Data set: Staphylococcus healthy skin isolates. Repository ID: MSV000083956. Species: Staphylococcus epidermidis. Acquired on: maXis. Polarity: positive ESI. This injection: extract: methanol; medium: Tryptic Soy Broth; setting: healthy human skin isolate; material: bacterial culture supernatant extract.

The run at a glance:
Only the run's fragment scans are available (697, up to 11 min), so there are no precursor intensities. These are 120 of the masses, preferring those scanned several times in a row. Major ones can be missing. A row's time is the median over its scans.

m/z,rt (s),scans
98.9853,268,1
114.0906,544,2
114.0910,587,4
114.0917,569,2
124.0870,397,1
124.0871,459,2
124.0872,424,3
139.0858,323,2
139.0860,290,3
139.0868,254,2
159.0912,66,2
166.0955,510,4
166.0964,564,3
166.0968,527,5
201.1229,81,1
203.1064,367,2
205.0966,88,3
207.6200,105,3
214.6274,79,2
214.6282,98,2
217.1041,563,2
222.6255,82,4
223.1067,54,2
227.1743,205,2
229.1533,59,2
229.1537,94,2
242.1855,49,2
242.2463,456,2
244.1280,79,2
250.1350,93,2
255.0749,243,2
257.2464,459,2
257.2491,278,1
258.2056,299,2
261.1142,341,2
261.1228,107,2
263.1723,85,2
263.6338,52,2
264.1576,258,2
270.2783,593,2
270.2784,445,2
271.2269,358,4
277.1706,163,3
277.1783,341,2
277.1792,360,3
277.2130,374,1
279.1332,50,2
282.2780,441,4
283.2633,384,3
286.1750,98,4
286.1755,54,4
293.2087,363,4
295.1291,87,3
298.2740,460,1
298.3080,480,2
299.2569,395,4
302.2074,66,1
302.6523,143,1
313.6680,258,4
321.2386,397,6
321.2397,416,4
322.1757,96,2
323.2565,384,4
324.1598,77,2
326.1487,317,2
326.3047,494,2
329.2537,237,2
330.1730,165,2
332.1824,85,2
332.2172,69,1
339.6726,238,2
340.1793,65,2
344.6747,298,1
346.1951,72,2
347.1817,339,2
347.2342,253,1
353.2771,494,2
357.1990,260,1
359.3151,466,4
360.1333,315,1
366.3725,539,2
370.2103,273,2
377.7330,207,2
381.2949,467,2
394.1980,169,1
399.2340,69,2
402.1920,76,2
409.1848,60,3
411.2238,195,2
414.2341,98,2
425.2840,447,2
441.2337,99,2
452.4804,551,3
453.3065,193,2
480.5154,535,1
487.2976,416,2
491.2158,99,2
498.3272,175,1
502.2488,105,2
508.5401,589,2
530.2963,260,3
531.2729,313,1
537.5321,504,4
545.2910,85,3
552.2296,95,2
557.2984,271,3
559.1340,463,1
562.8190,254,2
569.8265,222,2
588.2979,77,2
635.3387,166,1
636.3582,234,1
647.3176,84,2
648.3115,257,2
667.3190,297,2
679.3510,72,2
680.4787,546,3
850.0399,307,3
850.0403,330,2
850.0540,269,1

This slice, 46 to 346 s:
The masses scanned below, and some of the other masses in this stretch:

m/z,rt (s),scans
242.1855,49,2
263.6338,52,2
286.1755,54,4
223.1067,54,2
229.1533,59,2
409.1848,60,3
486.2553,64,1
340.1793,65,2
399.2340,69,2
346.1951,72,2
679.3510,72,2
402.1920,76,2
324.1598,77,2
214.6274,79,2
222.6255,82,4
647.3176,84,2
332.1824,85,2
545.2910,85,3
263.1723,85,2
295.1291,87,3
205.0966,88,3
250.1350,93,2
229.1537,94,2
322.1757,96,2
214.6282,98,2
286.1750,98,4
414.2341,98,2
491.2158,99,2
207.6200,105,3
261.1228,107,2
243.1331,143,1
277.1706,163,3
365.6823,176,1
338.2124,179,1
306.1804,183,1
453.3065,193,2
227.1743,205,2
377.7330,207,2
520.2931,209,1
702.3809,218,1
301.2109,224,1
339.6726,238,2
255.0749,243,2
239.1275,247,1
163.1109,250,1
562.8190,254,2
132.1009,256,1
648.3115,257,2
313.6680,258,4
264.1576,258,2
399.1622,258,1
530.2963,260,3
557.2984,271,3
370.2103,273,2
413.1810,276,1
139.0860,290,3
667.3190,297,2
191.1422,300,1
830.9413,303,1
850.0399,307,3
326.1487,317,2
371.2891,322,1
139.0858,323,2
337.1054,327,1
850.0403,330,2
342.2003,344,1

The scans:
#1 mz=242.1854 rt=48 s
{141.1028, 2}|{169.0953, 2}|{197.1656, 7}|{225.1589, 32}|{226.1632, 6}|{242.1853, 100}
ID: Likely formula C12H23N3O2 ([M+H]+, ion C12H24N3O2+).
Peak formulas, by exact mass:
m/z 141.1028 C7H13N2O+
m/z 169.0953 C8H13N2O2+
m/z 197.1656 C11H21N2O+
m/z 225.1589 C12H21N2O2+
m/z 242.1853 C12H24N3O2+ (precursor)
Structure candidates for C12H23N3O2 [M+H]+, most likely first:
3-(4-aminobutyl)-6-(2-methylpropyl)piperazine-2,5-dione, CC(C)CC1NC(=O)C(CCCCN)NC1=O (0.40)
3-(4-aminobutyl)-6-[(2S)-butan-2-yl]piperazine-2,5-dione, CCC(C)C1NC(=O)C(CCCCN)NC1=O (in silico) (0.10)
something else (0.50)

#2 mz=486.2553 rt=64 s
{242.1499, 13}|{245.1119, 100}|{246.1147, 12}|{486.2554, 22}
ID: The ion is C21H36N5O8+.
Peak formulas, by exact mass:
m/z 242.1499 C11H20N3O3+
m/z 245.1119 C10H17N2O5+
m/z 486.2554 C21H36N5O8+ (precursor)

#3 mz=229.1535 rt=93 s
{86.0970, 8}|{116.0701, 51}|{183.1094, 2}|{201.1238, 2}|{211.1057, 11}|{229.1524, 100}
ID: The ion is C11H21N2O3+. May be an in-source fragment.
Peak formulas, by exact mass:
m/z 86.0970 C5H12N+
m/z 116.0701 C5H10NO2+
m/z 201.1238 C9H17N2O3+
m/z 229.1524 C11H21N2O3+ (precursor)

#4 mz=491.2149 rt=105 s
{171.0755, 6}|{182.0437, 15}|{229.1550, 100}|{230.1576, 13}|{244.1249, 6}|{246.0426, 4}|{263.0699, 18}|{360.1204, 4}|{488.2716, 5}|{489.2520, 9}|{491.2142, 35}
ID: Likely formula C20H34N4O8S ([M+H]+, ion C20H35N4O8S+). Class: Polypeptides.
Peak formulas, by exact mass:
m/z 171.0755 C7H11N2O3+
m/z 182.0437 C8H8NO4+
m/z 229.1550 C11H21N2O3+
m/z 246.0426 C9H12NO5S+
m/z 360.1204 C14H22N3O6S+
m/z 491.2142 C20H35N4O8S+ (precursor)
Structure candidates for C20H34N4O8S [M+H]+, most likely first:
CC(C)CC(NC(=O)C1CCCN1C(=O)C(CC(=O)O)NC(=O)C(N)CCS(C)=O)C(=O)O (in silico) (0.06)
CCC(C)C(NC(=O)C1CCCN1C(=O)C(CCS(C)=O)NC(=O)C(N)CC(=O)O)C(=O)O (in silico) (0.05)
something else (0.89)

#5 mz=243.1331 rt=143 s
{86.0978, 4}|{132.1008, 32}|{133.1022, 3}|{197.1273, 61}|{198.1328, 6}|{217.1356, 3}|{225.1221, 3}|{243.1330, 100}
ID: Likely formula C11H18N2O4 ([M+H]+, ion C11H19N2O4+).
Peak formulas, by exact mass:
m/z 86.0978 C5H12N+
m/z 132.1008 C6H14NO2+
m/z 197.1273 C10H17N2O2+
m/z 225.1221 C11H17N2O3+
m/z 243.1330 C11H19N2O4+ (precursor)
Structure candidates for C11H18N2O4 [M+H]+, most likely first:
Pyroglutamylleucine, CC(C)CC(NC(=O)C1CCC(=O)N1)C(=O)O (0.43)
PyroglutamylIsoleucine, CCC(C)C(NC(=O)C1CCC(=O)N1)C(=O)O (0.09)
something else (0.48)

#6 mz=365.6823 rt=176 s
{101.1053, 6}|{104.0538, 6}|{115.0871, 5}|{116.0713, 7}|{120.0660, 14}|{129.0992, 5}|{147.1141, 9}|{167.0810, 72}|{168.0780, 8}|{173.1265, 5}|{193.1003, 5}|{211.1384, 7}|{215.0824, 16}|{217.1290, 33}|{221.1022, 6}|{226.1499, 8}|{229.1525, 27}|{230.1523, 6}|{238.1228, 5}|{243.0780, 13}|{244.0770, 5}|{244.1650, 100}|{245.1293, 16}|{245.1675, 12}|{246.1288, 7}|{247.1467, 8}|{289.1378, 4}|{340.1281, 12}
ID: Fragments with one fitting formula: 116.0713 C5H10NO2+, 115.0871 C5H11N2O+, 101.1053 C5H13N2+.

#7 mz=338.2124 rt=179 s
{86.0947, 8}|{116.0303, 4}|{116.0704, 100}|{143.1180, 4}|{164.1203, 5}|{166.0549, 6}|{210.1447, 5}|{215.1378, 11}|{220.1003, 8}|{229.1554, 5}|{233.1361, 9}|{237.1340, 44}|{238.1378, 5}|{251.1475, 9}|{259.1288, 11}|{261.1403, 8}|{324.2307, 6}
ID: Fragments with one fitting formula: 116.0704 C5H10NO2+, 86.0947 C5H12N+.

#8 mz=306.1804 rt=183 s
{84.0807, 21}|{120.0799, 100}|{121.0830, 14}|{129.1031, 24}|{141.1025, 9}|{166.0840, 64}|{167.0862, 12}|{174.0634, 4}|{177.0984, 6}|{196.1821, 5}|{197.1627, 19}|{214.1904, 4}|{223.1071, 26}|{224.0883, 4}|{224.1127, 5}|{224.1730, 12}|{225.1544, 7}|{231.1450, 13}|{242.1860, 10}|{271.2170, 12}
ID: Fragments with one fitting formula: 84.0807 C5H10N+. Often a marker: 84.0807 (lysine or pipecolate immonium); isomers are possible. Formula candidates: C16H24N3O3+ 0.43.

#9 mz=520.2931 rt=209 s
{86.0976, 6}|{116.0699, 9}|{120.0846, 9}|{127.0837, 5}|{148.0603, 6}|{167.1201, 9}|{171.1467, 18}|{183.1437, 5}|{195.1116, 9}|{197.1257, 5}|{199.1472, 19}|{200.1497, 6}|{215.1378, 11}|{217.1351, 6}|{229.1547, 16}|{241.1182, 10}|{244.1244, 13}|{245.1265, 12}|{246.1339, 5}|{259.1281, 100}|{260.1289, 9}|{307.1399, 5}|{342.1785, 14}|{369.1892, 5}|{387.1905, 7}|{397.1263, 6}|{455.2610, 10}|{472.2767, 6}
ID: Fragments with one fitting formula: 116.0699 C5H10NO2+, 86.0976 C5H12N+.

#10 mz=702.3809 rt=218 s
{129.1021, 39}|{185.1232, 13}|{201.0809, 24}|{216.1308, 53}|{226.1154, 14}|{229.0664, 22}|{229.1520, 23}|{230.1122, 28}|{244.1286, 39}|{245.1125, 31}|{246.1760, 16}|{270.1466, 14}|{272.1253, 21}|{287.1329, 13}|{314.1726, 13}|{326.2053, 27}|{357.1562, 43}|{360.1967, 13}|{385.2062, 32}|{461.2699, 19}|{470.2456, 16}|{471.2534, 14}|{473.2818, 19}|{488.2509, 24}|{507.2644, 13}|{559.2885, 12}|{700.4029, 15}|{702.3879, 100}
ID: No annotation.

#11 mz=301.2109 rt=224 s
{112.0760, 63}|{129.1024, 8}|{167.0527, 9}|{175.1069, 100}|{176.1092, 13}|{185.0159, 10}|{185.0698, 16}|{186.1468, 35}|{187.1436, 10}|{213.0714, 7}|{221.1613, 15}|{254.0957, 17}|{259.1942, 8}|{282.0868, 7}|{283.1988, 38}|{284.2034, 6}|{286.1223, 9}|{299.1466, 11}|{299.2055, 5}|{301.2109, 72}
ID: Likely formula C15H28N2O4 ([M+H]+, ion C15H29N2O4+).
Peak formulas, by exact mass:
m/z 112.0760 C6H10NO+
m/z 129.1024 C6H13N2O+
m/z 175.1069 C7H15N2O3+
m/z 186.1468 C10H20NO2+
m/z 187.1436 C9H19N2O2+
m/z 283.1988 C15H27N2O3+
m/z 301.2109 C15H29N2O4+ (precursor)
Structure candidates for C15H28N2O4 [M+H]+, most likely first:
CCCCCCCC(=O)NC(CCCNC(C)=O)C(=O)O (in silico) (0.12)
CCCCCCCC(=O)NCCCC(NC(C)=O)C(=O)O (in silico) (0.10)
something else (0.78)

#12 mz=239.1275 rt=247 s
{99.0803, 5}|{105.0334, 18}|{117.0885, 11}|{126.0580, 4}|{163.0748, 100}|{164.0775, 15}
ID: Likely formula C13H18O4 ([M+H]+, ion C13H19O4+). Class: Benzene and substituted derivatives.
Peak formulas, by exact mass:
m/z 99.0803 C6H11O+
m/z 105.0334 C7H5O+
m/z 163.0748 C10H11O2+

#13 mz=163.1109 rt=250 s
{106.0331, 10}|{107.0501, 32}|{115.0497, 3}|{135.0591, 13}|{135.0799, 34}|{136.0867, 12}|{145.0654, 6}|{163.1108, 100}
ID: The ion is C11H15O+.
Peak formulas, by exact mass:
m/z 107.0501 C7H7O+
m/z 135.0799 C9H11O+
m/z 163.1108 C11H15O+ (precursor)
Structure candidates for C11H16O2 [M+H-H2O]+, most likely first:
1-(4-ethoxyphenyl)propan-1-ol, CCOc1ccc(C(O)CC)cc1 (0.17)
something else (0.83)

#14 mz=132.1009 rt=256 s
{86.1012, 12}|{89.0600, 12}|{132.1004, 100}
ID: The ion is C6H14NO2+. A better scan would help confirm this.
Peak formulas, by exact mass:
m/z 89.0600 C4H9O2+
m/z 132.1004 C6H14NO2+ (precursor)

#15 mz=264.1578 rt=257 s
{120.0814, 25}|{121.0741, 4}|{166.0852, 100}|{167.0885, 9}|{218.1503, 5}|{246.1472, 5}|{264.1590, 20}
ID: Tentatively Phe-C6:0, CCCCCC(=O)NC(Cc1ccccc1)C(=O)O (C15H21NO3, [M+H]+). Class: Carboxylic acids and derivatives.
Peak formulas, by exact mass:
m/z 120.0814 C8H10N+
m/z 166.0852 C9H12NO2+
m/z 246.1472 C15H20NO2+
m/z 264.1590 C15H22NO3+ (precursor)
Structure candidates for C15H21NO3 [M+H]+, most likely first:
Phe-C6:0, CCCCCC(=O)NC(Cc1ccccc1)C(=O)O (0.63)
2-(4-methylpentanoylamino)-3-phenylpropanoic acid, CC(C)CCC(=O)NC(Cc1ccccc1)C(=O)O (0.07)
something else (0.30)

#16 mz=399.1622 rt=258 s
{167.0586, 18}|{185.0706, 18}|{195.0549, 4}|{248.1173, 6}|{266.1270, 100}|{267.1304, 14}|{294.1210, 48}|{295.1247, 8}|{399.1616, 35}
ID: Likely formula C20H22N4O5 ([M+H]+, ion C20H23N4O5+).
Peak formulas, by exact mass:
m/z 167.0586 C11H7N2+
m/z 185.0706 C11H9N2O+
m/z 195.0549 C12H7N2O+
m/z 248.1173 C16H14N3+
m/z 266.1270 C16H16N3O+
m/z 399.1616 C20H23N4O5+ (precursor)
Structure candidates for C20H22N4O5 [M+H]+, most likely first:
CC(C)C(NC(=O)c1cc2c(cn1)[nH]c1ccccc12)C(=O)NC(CO)C(=O)O (in silico) (0.21)
something else (0.79)

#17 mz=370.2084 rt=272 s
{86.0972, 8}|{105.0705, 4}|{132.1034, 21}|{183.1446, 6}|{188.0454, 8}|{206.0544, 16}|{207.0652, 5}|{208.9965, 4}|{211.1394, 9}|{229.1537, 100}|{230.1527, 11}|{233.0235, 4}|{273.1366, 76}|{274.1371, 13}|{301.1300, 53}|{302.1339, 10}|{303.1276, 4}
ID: Fragments with one fitting formula: 132.1034 C6H14NO2+, 86.0972 C5H12N+.

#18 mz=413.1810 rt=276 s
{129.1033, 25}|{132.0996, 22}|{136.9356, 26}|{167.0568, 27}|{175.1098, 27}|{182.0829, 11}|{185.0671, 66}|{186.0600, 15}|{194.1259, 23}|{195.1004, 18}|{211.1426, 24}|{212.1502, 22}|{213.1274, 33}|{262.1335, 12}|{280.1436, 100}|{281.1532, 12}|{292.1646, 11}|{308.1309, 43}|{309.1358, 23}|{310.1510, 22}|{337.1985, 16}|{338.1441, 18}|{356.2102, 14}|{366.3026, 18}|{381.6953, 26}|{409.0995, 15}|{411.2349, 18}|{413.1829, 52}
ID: Formula candidates: C21H25N4O5+ 0.10.

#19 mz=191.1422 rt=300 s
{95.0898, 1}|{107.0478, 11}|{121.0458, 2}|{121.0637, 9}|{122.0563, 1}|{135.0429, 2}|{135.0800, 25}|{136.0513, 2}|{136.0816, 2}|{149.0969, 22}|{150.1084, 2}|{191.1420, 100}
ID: The ion is C13H19O+.
Peak formulas, by exact mass:
m/z 107.0478 C7H7O+
m/z 121.0637 C8H9O+
m/z 135.0800 C9H11O+
m/z 149.0969 C10H13O+
m/z 191.1420 C13H19O+ (precursor)

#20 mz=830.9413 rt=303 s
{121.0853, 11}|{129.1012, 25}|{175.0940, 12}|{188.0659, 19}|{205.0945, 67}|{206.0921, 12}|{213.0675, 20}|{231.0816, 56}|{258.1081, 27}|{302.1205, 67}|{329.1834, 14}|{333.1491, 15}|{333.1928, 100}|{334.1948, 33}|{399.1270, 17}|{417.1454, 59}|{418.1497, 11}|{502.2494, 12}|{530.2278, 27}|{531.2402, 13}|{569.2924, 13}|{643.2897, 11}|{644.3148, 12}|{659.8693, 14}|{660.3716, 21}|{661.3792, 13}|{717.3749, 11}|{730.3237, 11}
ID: Fragments with one fitting formula: 121.0853 C5H13O3+.

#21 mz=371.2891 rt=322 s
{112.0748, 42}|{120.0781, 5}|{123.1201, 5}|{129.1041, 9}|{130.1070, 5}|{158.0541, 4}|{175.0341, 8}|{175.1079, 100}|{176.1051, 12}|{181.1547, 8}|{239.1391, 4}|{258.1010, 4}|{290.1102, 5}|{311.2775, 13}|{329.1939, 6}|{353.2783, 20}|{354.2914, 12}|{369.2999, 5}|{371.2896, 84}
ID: Likely formula C20H38N2O4 ([M+H]+, ion C20H39N2O4+).
Peak formulas, by exact mass:
m/z 112.0748 C6H10NO+
m/z 175.1079 C7H15N2O3+
m/z 176.1051 C11H14NO+
m/z 353.2783 C20H37N2O3+
m/z 371.2896 C20H39N2O4+ (precursor)
Structure candidates for C20H38N2O4 [M+H]+, most likely first:
CCCCCCCCCCCCC(=O)NC(CCCNC(C)=O)C(=O)O (in silico) (0.15)
CCCCCCCCCCCCC(=O)NCCCC(NC(C)=O)C(=O)O (in silico) (0.07)
something else (0.78)

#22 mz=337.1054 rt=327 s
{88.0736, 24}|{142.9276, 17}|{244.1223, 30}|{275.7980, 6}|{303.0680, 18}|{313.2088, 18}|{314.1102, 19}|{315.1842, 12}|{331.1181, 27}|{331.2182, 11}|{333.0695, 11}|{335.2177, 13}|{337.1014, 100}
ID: The ion is C18H18NaO5+. This ion alone may not settle the call.

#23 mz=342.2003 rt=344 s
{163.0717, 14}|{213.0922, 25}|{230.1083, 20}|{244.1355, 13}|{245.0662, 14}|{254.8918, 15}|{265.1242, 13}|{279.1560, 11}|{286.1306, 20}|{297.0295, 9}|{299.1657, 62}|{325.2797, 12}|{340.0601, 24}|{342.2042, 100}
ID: Ion formula probably C19H29NNaO3+. This ion alone may not settle the call.

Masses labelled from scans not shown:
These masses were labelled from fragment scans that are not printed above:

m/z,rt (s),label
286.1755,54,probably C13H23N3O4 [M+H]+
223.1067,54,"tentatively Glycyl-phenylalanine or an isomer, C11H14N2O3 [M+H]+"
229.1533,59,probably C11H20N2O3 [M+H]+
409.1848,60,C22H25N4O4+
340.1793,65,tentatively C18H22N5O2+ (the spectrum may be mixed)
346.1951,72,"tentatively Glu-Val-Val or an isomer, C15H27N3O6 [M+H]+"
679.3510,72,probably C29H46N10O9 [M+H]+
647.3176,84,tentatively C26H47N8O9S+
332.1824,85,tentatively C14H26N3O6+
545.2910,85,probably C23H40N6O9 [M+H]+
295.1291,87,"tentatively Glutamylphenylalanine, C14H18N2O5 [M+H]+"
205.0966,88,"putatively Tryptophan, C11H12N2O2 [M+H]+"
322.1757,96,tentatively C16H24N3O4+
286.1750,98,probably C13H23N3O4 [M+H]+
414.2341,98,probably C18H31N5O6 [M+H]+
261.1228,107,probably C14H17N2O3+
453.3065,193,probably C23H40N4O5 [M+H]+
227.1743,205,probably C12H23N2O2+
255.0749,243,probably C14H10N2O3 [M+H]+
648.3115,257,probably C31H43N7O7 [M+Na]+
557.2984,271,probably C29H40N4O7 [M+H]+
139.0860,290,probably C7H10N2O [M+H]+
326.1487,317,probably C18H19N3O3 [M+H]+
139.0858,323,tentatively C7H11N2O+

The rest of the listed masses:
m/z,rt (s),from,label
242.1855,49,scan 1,probably C12H23N3O2 [M+H]+
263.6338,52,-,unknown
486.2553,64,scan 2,C21H36N5O8+
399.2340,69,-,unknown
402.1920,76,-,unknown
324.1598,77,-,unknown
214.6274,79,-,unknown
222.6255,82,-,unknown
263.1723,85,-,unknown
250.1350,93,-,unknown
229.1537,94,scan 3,C11H21N2O3+
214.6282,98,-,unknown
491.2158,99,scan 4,probably C20H34N4O8S [M+H]+
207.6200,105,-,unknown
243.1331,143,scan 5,probably C11H18N2O4 [M+H]+
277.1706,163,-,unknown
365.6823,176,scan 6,unknown
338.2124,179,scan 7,unknown
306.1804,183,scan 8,unknown
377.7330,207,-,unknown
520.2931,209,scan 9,unknown
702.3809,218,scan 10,unknown
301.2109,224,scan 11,probably C15H28N2O4 [M+H]+
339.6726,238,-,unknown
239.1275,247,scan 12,probably C13H18O4 [M+H]+
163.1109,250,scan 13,C11H15O+
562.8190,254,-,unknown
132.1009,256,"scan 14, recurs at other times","probably C6H14NO2+ (perhaps background, or a peak's tail)"
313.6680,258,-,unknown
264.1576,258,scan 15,"tentatively Phe-C6:0, C15H21NO3 [M+H]+"
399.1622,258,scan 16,probably C20H22N4O5 [M+H]+
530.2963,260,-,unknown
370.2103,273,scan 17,unknown
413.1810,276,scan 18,unknown
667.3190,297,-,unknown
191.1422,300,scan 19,C13H19O+
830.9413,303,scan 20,unknown
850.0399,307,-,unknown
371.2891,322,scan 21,probably C20H38N2O4 [M+H]+
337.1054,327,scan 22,probably C18H18NaO5+
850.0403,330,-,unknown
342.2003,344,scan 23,tentatively C19H29NNaO3+